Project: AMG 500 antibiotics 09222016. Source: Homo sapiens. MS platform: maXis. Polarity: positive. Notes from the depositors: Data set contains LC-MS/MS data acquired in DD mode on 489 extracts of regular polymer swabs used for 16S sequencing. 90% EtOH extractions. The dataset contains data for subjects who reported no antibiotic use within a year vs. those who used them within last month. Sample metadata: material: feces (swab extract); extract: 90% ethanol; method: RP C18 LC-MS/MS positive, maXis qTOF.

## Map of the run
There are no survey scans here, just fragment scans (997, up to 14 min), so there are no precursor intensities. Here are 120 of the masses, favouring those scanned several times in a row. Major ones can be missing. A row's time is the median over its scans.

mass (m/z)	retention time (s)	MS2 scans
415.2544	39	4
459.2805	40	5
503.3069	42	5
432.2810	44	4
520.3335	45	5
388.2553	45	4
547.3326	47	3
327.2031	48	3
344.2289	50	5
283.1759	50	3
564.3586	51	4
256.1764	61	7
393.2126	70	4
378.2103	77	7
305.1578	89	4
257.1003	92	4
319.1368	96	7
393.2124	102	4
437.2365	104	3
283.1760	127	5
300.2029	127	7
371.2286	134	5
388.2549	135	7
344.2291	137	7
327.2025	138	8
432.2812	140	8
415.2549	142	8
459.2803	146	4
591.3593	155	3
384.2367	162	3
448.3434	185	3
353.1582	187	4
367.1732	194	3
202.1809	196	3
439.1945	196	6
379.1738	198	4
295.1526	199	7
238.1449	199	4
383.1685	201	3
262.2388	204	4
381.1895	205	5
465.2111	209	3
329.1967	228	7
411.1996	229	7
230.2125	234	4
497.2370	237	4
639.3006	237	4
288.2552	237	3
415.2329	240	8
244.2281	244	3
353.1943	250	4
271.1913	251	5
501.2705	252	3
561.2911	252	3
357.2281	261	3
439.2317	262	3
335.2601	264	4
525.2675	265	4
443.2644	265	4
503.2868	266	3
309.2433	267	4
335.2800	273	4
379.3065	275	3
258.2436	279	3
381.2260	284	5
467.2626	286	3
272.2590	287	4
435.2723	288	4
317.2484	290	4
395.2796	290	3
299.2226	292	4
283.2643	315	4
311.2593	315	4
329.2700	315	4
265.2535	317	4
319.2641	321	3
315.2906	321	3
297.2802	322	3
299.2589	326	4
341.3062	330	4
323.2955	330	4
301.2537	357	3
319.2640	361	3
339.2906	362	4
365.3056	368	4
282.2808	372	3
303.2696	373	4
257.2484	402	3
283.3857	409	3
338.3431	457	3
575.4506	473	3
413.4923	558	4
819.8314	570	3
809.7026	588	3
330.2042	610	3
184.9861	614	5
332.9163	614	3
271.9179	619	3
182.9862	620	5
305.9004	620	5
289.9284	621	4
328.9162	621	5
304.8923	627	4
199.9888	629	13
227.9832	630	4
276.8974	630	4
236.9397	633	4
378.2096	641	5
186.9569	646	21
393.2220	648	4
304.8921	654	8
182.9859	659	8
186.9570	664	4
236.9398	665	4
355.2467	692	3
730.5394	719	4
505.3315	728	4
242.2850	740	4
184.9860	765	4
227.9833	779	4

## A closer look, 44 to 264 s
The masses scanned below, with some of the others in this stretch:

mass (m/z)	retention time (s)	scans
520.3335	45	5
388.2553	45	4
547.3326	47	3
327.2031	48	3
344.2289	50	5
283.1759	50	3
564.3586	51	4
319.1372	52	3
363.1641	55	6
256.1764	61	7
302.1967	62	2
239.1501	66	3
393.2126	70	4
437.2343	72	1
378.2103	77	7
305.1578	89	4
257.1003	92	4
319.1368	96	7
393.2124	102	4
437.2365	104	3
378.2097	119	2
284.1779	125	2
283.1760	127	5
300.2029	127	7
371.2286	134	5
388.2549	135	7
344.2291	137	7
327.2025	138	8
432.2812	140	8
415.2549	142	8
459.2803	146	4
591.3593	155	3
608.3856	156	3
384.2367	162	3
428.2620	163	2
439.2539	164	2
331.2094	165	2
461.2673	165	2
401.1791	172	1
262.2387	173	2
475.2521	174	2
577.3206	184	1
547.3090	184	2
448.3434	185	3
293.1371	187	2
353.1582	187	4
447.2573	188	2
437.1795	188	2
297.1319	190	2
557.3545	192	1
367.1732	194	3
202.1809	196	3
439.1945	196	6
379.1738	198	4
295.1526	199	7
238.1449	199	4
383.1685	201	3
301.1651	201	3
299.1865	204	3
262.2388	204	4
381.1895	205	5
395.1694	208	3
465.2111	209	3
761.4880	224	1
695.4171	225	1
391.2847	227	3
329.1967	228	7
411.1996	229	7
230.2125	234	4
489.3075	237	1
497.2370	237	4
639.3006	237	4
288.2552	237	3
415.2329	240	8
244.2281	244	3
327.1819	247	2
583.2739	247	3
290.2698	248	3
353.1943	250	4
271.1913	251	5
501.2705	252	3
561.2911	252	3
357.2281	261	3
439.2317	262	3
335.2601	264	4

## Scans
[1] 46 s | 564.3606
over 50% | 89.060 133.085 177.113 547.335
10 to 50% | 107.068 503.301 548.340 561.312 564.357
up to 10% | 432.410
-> Likely dodecaethylene glycol, OCCOCCOCCOCCOCCOCCOCCOCCOCCOCCOCCOCCO (C24H50O13, [M+NH4]+). (p = 0.83). Class: Organooxygen compounds.
Ranked candidates for C24H50O13 [M+NH4]+:
dodecaethylene glycol, OCCOCCOCCOCCOCCOCCOCCOCCOCCOCCOCCOCCO, p=83%
none of these, p=17%
Peak formulas, by exact mass:
564.357 = precursor
547.335 = C24H51O13+ (NH3 lost)
177.113 = C8H17O4+
89.060 = C4H9O2+

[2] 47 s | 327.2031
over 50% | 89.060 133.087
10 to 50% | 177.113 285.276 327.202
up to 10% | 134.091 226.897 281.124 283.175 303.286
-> heptaethylene glycol, OCCOCCOCCOCCOCCOCCOCCO; C14H30O8, [M+H]+. No standard was run. (p = 0.93). Class: Organooxygen compounds. This scan alone may not settle the call.
Ranked candidates for C14H30O8 [M+H]+:
heptaethylene glycol, OCCOCCOCCOCCOCCOCCOCCO, p=93%
none of these, p=7%
Peak formulas, by exact mass:
327.202 = precursor
283.175 = C12H27O7+ (C2H4O lost)
177.113 = C8H17O4+
89.060 = C4H9O2+

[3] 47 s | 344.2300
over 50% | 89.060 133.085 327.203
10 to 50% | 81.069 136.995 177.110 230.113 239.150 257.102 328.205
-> Appears at about the same time as scan 2, and the two masses fit one molecule, C14H30O8, as [M+H]+ there and [M+NH4]+ here. [M+NH4]+ of C14H30O8; best candidate, uncertain: heptaethylene glycol, OCCOCCOCCOCCOCCOCCOCCO. This scan alone may not settle the call. (p = 0.54).
Ranked candidates for C14H30O8 [M+NH4]+:
heptaethylene glycol, OCCOCCOCCOCCOCCOCCOCCO, p=54%
none of these, p=46%
Peak formulas, by exact mass:
327.203 = C14H31O8+ (NH3 lost)
239.150 = C10H23O6+
133.085 = C6H13O3+
89.060 = C4H9O2+
81.069 = C6H9+

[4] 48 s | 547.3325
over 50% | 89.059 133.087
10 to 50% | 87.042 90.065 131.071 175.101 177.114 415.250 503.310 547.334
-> Comes out with scan 1, and the two masses fit one molecule, C24H50O13, as [M+NH4]+ there and [M+H]+ here. Likely dodecaethylene glycol, OCCOCCOCCOCCOCCOCCOCCOCCOCCOCCOCCOCCO (C24H50O13, [M+H]+). (p = 0.83). Class: Organooxygen compounds.
Ranked candidates for C24H50O13 [M+H]+:
dodecaethylene glycol, OCCOCCOCCOCCOCCOCCOCCOCCOCCOCCOCCOCCO, p=83%
OCCOCCOCCOCCOCCOCCCCOCCOCCOCCOCCOCCOO, p=4%
none of these, p=13%
Peak formulas, by exact mass:
547.334 = precursor
133.087 = C6H13O3+
131.071 = C6H11O3+
89.059 = C4H9O2+

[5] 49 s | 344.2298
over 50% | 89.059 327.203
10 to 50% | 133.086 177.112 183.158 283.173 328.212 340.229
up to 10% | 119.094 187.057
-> Comes out with scan 2, and together they fit one molecule, C14H30O8, as [M+H]+ there and [M+NH4]+ here. Likely heptaethylene glycol, OCCOCCOCCOCCOCCOCCOCCO (C14H30O8, [M+NH4]+). This scan alone may not settle the call. (p = 0.79).
Ranked candidates for C14H30O8 [M+NH4]+:
heptaethylene glycol, OCCOCCOCCOCCOCCOCCOCCO, p=79%
none of these, p=21%
Peak formulas, by exact mass:
327.203 = C14H31O8+ (NH3 lost)
283.173 = C12H27O7+ (C2H7NO lost)
177.112 = C8H17O4+
133.086 = C6H13O3+
89.059 = C4H9O2+

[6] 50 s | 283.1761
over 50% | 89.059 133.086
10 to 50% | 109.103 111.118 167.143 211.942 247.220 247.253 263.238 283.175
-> Tentative composition C12H27O7+. May be an in-source fragment.

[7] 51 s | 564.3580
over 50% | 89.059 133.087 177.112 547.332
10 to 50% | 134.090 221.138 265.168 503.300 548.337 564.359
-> Likely dodecaethylene glycol, OCCOCCOCCOCCOCCOCCOCCOCCOCCOCCOCCOCCO (C24H50O13, [M+NH4]+). This scan alone may not settle the call. (p = 0.78).
Ranked candidates for C24H50O13 [M+NH4]+:
dodecaethylene glycol, OCCOCCOCCOCCOCCOCCOCCOCCOCCOCCOCCOCCO, p=78%
none of these, p=22%
Peak formulas, by exact mass:
564.359 = precursor
547.332 = C24H51O13+ (NH3 lost)
265.168 = C15H23NO3+•
221.138 = C10H21O5+
177.112 = C8H17O4+
89.059 = C4H9O2+

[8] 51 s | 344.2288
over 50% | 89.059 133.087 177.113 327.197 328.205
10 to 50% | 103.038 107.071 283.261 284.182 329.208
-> Appears at about the same time as scan 2, and together they fit one molecule, C14H30O8, as [M+H]+ there and [M+NH4]+ here. [M+NH4]+ of C14H30O8; best candidate, uncertain: heptaethylene glycol, OCCOCCOCCOCCOCCOCCOCCO.

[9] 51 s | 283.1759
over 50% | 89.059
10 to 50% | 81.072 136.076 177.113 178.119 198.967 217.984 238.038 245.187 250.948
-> Tentative composition C12H27O7+. This scan alone may not settle the call. Much of the strong signal is not assigned to this ion.

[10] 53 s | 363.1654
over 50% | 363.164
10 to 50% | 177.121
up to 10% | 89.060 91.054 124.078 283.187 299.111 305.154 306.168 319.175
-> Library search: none. No confident formula. Losses from the precursor: CO2 to 319.175. By mass alone: 91.054 C7H7+, 89.060 C4H9O2+.

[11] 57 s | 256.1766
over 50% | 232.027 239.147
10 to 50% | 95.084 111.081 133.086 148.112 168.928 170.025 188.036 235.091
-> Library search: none. No confident formula. By mass alone: 148.112 C10H14N+.

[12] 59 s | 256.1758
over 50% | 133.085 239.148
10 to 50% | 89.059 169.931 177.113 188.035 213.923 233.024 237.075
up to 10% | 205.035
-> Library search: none. No confident formula.

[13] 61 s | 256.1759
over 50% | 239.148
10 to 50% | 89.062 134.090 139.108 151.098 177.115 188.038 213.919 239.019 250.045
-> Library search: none. No confident formula. Losses from the precursor: NH3 to 239.148.

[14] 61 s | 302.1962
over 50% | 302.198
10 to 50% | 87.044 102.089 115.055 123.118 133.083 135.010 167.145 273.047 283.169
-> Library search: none. No confident formula. By mass alone: 123.118 C9H15+, 115.055 C9H7+, 87.044 C4H7O2+.

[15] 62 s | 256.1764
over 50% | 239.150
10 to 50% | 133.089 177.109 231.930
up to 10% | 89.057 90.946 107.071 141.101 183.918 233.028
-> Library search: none. No confident formula. Losses from the precursor: NH3 to 239.150. By mass alone: 107.071 C4H11O3+.

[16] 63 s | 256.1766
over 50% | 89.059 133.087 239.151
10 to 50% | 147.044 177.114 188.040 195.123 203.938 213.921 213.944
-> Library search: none. No confident formula. Losses from the precursor: NH3 to 239.151.

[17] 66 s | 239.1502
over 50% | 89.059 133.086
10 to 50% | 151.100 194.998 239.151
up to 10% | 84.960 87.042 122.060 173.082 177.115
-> C10H23O6+; most likely C10H22O6 as [M+H]+. No structure assigned. This scan alone may not settle the call. (p = 0.78).
Ranked candidates for C10H22O6 [M+H]+:
pentaethylene glycol, OCCOCCOCCOCCOCCO, p=36%
none of these, p=64%
Peak formulas, by exact mass:
239.151 = precursor
173.082 = C8H13O4+
133.086 = C6H13O3+
89.059 = C4H9O2+

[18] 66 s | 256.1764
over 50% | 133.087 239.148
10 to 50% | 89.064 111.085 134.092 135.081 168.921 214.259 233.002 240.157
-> Appears at about the same time as scan 17, and the two masses fit one molecule, C10H22O6, as [M+H]+ there and [M+NH4]+ here. Going by this scan only: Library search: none. No confident formula.

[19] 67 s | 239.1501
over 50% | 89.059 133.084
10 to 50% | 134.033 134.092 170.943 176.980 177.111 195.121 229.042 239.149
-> Composition C10H23O6+; not identified further. This scan alone may not settle the call.

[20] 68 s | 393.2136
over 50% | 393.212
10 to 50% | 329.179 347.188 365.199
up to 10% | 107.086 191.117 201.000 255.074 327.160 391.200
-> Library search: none. No confident formula. By mass alone: 107.086 C8H11+.

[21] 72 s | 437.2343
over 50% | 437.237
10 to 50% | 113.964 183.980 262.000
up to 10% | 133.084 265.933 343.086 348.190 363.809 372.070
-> Tentative composition C18H38NaO10+. Another ion of the same compound would help confirm this.

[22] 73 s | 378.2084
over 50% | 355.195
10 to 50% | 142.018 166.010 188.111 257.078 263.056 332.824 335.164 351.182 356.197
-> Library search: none. No confident formula.

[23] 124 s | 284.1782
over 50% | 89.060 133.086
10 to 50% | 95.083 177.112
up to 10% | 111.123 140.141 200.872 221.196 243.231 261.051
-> Likely Hexaethylene glycol, OCCOCCOCCOCCOCCOCCO (C12H26O7, [M+H]+). (p = 0.79) Class: Organooxygen compounds. The selected precursor is its M+1 isotope peak.

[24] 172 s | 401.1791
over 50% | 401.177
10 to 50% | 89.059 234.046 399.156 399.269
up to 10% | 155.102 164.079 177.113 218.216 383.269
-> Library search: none. No confident formula. By mass alone: 89.059 C4H9O2+.

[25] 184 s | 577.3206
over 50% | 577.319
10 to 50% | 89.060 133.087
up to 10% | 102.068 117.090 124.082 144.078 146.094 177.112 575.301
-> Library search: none. No confident formula. By mass alone: 133.087 C6H13O3+, 89.060 C4H9O2+.

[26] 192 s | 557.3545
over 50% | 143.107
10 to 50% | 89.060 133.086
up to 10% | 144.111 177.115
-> Likely CCCCCC(=O)OCCOCCOCCOCCOCCOCCOCCOCCOCCOCCO (C26H52O12, [M+H]+). (p = 0.74). Class: Fatty Acyls.
Ranked candidates for C26H52O12 [M+H]+:
CCCCCC(=O)OCCOCCOCCOCCOCCOCCOCCOCCOCCOCCO, p=74%
none of these, p=26%
Peak formulas, by exact mass:
143.107 = C8H15O2+
133.086 = C6H13O3+
89.060 = C4H9O2+

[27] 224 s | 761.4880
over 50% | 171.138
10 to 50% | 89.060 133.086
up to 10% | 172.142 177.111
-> [M+H]+ of C36H72O16; best candidate, uncertain: CCCCCCCC(=O)OCCOCCOCCOCCOCCOCCOCCOCCOCCOCCOCCOCCOCCOCCO. (p = 0.70). Class: Fatty Acyls.
Ranked candidates for C36H72O16 [M+H]+:
CCCCCCCC(=O)OCCOCCOCCOCCOCCOCCOCCOCCOCCOCCOCCOCCOCCOCCO, p=70%
CCCCC(CC)C(=O)OCCOCCOCCOCCOCCOCCOCCOCCOCCOCCOCCOCCOCCOCCO, p=6%
none of these, p=24%
Peak formulas, by exact mass:
177.111 = C8H17O4+
171.138 = C10H19O2+
133.086 = C6H13O3+
89.060 = C4H9O2+

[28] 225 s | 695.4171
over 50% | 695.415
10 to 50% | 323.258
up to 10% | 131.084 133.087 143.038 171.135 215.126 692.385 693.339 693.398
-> Tentative composition C32H64NaO14+. Another ion of the same compound would help confirm this.

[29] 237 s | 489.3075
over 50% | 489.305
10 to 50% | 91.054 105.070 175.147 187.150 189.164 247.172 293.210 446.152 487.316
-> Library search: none. No confident formula. By mass alone: 105.070 C8H9+, 91.054 C7H7+.

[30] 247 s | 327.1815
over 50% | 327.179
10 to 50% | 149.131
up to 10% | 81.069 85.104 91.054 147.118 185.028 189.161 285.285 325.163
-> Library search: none. No confident formula. Losses from the precursor: C6H12O6 to 147.118. By mass alone: 147.118 C11H15+, 91.054 C7H7+, 81.069 C6H9+.

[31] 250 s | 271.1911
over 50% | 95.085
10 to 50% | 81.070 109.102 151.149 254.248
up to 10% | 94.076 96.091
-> C15H27O4+; most likely C15H26O4 as [M+H]+. No structure assigned. This scan alone may not settle the call. (p = 0.86).
Peak formulas, by exact mass:
151.149 = C11H19+
95.085 = C7H11+
81.070 = C6H9+

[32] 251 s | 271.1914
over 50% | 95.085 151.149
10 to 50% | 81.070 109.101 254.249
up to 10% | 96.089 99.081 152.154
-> C15H27O4+; most likely C15H26O4 as [M+H]+. No structure assigned. (p = 0.87).
Peak formulas, by exact mass:
151.149 = C11H19+
109.101 = C8H13+
99.081 = C6H11O+
95.085 = C7H11+
81.070 = C6H9+

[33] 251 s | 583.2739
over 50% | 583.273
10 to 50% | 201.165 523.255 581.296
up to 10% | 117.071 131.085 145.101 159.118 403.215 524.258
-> Tentative composition C27H44NaO12+. This scan alone may not settle the call. (p = 0.69).
Peak formulas, by exact mass:
583.273 = precursor
403.215 = C16H35O11+
201.165 = C15H21+
159.118 = C12H15+
145.101 = C11H13+
131.085 = C10H11+

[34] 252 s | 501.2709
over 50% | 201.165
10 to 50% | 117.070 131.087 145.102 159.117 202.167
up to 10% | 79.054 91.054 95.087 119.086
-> Tentative composition C25H41O10+. (p = 0.88).
Peak formulas, by exact mass:
201.165 = C15H21+
159.117 = C12H15+
145.102 = C11H13+
119.086 = C9H11+
117.070 = C9H9+
91.054 = C7H7+
79.054 = C6H7+

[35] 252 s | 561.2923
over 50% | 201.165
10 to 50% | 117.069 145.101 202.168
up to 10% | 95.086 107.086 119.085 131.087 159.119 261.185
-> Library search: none. No confident formula. By mass alone: 145.101 C11H13+, 107.086 C8H11+, 95.086 C7H11+.

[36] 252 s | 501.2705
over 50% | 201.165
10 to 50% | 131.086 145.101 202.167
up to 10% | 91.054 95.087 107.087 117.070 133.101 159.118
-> C25H41O10+; most likely C25H40O10 as [M+H]+. No structure assigned. (p = 0.80).
Peak formulas, by exact mass:
201.165 = C15H21+
159.118 = C12H15+
145.101 = C11H13+
133.101 = C10H13+
131.086 = C10H11+
117.070 = C9H9+
107.087 = C8H11+
91.054 = C7H7+

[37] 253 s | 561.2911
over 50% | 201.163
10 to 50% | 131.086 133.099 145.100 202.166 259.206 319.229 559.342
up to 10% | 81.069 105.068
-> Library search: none. No confident formula. By mass alone: 131.086 C10H11+, 81.069 C6H9+.

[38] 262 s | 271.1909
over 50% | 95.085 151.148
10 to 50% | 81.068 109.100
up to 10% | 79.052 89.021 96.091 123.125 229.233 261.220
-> C15H27O4+; most likely C15H26O4 as [M+H]+. No structure assigned. This scan alone may not settle the call. (p = 0.82).
Peak formulas, by exact mass:
151.148 = C11H19+
109.100 = C8H13+
95.085 = C7H11+

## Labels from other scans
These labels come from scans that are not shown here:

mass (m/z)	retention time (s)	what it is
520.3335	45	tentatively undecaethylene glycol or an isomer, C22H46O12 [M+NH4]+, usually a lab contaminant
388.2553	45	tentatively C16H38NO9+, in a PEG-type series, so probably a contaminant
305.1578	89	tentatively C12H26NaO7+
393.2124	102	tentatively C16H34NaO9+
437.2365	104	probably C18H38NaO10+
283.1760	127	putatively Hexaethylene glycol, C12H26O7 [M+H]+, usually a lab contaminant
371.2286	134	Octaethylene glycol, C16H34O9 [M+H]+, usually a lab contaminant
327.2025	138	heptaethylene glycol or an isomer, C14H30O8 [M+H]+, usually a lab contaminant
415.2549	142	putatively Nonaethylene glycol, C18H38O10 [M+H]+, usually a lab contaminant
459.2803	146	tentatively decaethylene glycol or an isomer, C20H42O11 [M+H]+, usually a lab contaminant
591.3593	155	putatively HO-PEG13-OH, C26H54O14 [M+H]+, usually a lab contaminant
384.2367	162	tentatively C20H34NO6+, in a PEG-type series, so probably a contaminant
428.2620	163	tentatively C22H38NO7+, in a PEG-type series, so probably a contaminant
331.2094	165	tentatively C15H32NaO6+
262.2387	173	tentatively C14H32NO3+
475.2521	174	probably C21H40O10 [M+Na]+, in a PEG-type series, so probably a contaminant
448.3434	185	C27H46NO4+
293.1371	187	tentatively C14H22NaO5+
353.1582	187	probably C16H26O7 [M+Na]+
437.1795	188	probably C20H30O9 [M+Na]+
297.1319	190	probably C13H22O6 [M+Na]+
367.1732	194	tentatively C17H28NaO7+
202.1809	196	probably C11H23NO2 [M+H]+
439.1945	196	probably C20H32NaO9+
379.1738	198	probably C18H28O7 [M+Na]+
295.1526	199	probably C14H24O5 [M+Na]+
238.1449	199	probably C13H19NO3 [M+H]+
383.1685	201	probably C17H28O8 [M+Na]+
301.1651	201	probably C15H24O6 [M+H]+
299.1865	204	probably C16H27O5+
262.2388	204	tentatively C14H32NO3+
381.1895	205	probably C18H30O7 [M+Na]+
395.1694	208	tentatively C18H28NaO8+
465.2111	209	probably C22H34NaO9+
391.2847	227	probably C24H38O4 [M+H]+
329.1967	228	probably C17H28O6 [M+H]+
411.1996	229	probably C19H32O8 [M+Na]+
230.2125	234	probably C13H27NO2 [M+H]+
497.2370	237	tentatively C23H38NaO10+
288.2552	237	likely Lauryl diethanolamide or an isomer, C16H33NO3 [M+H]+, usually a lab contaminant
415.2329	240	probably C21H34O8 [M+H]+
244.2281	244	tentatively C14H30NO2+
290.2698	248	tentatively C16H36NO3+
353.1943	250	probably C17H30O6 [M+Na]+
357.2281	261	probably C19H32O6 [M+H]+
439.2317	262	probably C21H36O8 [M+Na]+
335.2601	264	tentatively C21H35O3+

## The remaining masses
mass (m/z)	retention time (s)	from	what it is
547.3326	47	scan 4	likely dodecaethylene glycol, C24H50O13 [M+H]+, usually a lab contaminant
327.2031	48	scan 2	likely heptaethylene glycol, C14H30O8 [M+H]+, usually a lab contaminant
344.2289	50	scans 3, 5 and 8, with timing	probably [M+NH4]+ of the molecule that gives 327.2031 (likely heptaethylene glycol), usually a lab contaminant
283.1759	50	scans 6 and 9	tentatively C12H27O7+, in a PEG-type series, so probably a contaminant
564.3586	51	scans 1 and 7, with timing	probably [M+NH4]+ of the molecule that gives 547.3326 (likely dodecaethylene glycol), usually a lab contaminant
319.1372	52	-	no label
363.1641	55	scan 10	no label
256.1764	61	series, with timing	probably [M+NH4]+ of the molecule that gives 239.1501 (C10H22O6), in a PEG-type series, so probably a contaminant
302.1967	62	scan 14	no label
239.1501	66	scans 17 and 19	probably C10H22O6 [M+H]+, in a PEG-type series, so probably a contaminant
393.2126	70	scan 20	no label
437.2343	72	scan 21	tentatively C18H38NaO10+
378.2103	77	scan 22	no label
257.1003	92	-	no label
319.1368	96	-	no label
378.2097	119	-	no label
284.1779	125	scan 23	perhaps an isotope peak of C12H27O7+
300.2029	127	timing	probably [M+NH4]+ of the molecule that gives 283.1760 (putatively Hexaethylene glycol), usually a lab contaminant
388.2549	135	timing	probably [M+NH4]+ of the molecule that gives 371.2286 (Octaethylene glycol), usually a lab contaminant
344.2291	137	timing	probably [M+NH4]+ of the molecule that gives 327.2025 (heptaethylene glycol or an isomer), usually a lab contaminant
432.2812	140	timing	probably [M+NH4]+ of the molecule that gives 415.2549 (putatively Nonaethylene glycol), usually a lab contaminant
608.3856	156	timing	probably [M+NH4]+ of the molecule that gives 591.3593 (putatively HO-PEG13-OH), usually a lab contaminant
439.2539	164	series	probably a PEG-type polymer or detergent, one of a series with steps of C2H4O
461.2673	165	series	probably a PEG-type polymer or detergent, one of a series with steps of C2H4O
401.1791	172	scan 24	no label
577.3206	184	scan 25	no label
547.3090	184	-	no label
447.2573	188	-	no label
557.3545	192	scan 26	likely CCCCCC(=O)OCCOCCOCCOCCOCCOCCOCCOCCOCCOCCO, C26H52O12 [M+H]+, usually a lab contaminant
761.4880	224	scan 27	tentatively CCCCCCCC(=O)OCCOCCOCCOCCOCCOCCOCCOCCOCCOCCOCCOCCOCCOCCO, C36H72O16 [M+H]+, usually a lab contaminant
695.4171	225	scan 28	tentatively C32H64NaO14+
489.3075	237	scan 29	no label
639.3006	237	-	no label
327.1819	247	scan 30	no label
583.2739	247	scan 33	tentatively C27H44NaO12+
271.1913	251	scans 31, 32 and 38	probably C15H26O4 [M+H]+
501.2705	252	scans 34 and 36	probably C25H40O10 [M+H]+
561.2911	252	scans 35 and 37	no label

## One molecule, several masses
- At 47 s, 2 masses probably come from one molecule, likely dodecaethylene glycol (C24H50O13), usually a lab contaminant: 547.3326 [M+H]+ and 564.3586 [M+NH4]+.
- At 48 s, 2 masses probably come from one molecule, likely heptaethylene glycol (C14H30O8), usually a lab contaminant: 327.2031 [M+H]+ and 344.2289 [M+NH4]+.
- At 66 s, 2 masses probably come from one molecule, C10H22O6, in a PEG-type series, so probably a contaminant: 239.1501 [M+H]+ and 256.1764 [M+NH4]+.
- At 127 s, 2 masses probably come from one molecule, putatively Hexaethylene glycol (C12H26O7), usually a lab contaminant: 283.1760 [M+H]+ and 300.2029 [M+NH4]+.
- At 134 s, 2 masses probably come from one molecule, Octaethylene glycol (C16H34O9), usually a lab contaminant: 371.2286 [M+H]+ and 388.2549 [M+NH4]+.
- At 138 s, 2 masses probably come from one molecule, heptaethylene glycol or an isomer (C14H30O8), usually a lab contaminant: 327.2025 [M+H]+ and 344.2291 [M+NH4]+.
- At 142 s, 2 masses probably come from one molecule, putatively Nonaethylene glycol (C18H38O10), usually a lab contaminant: 415.2549 [M+H]+ and 432.2812 [M+NH4]+.
- At 155 s, 2 masses probably come from one molecule, putatively HO-PEG13-OH (C26H54O14), usually a lab contaminant: 591.3593 [M+H]+ and 608.3856 [M+NH4]+.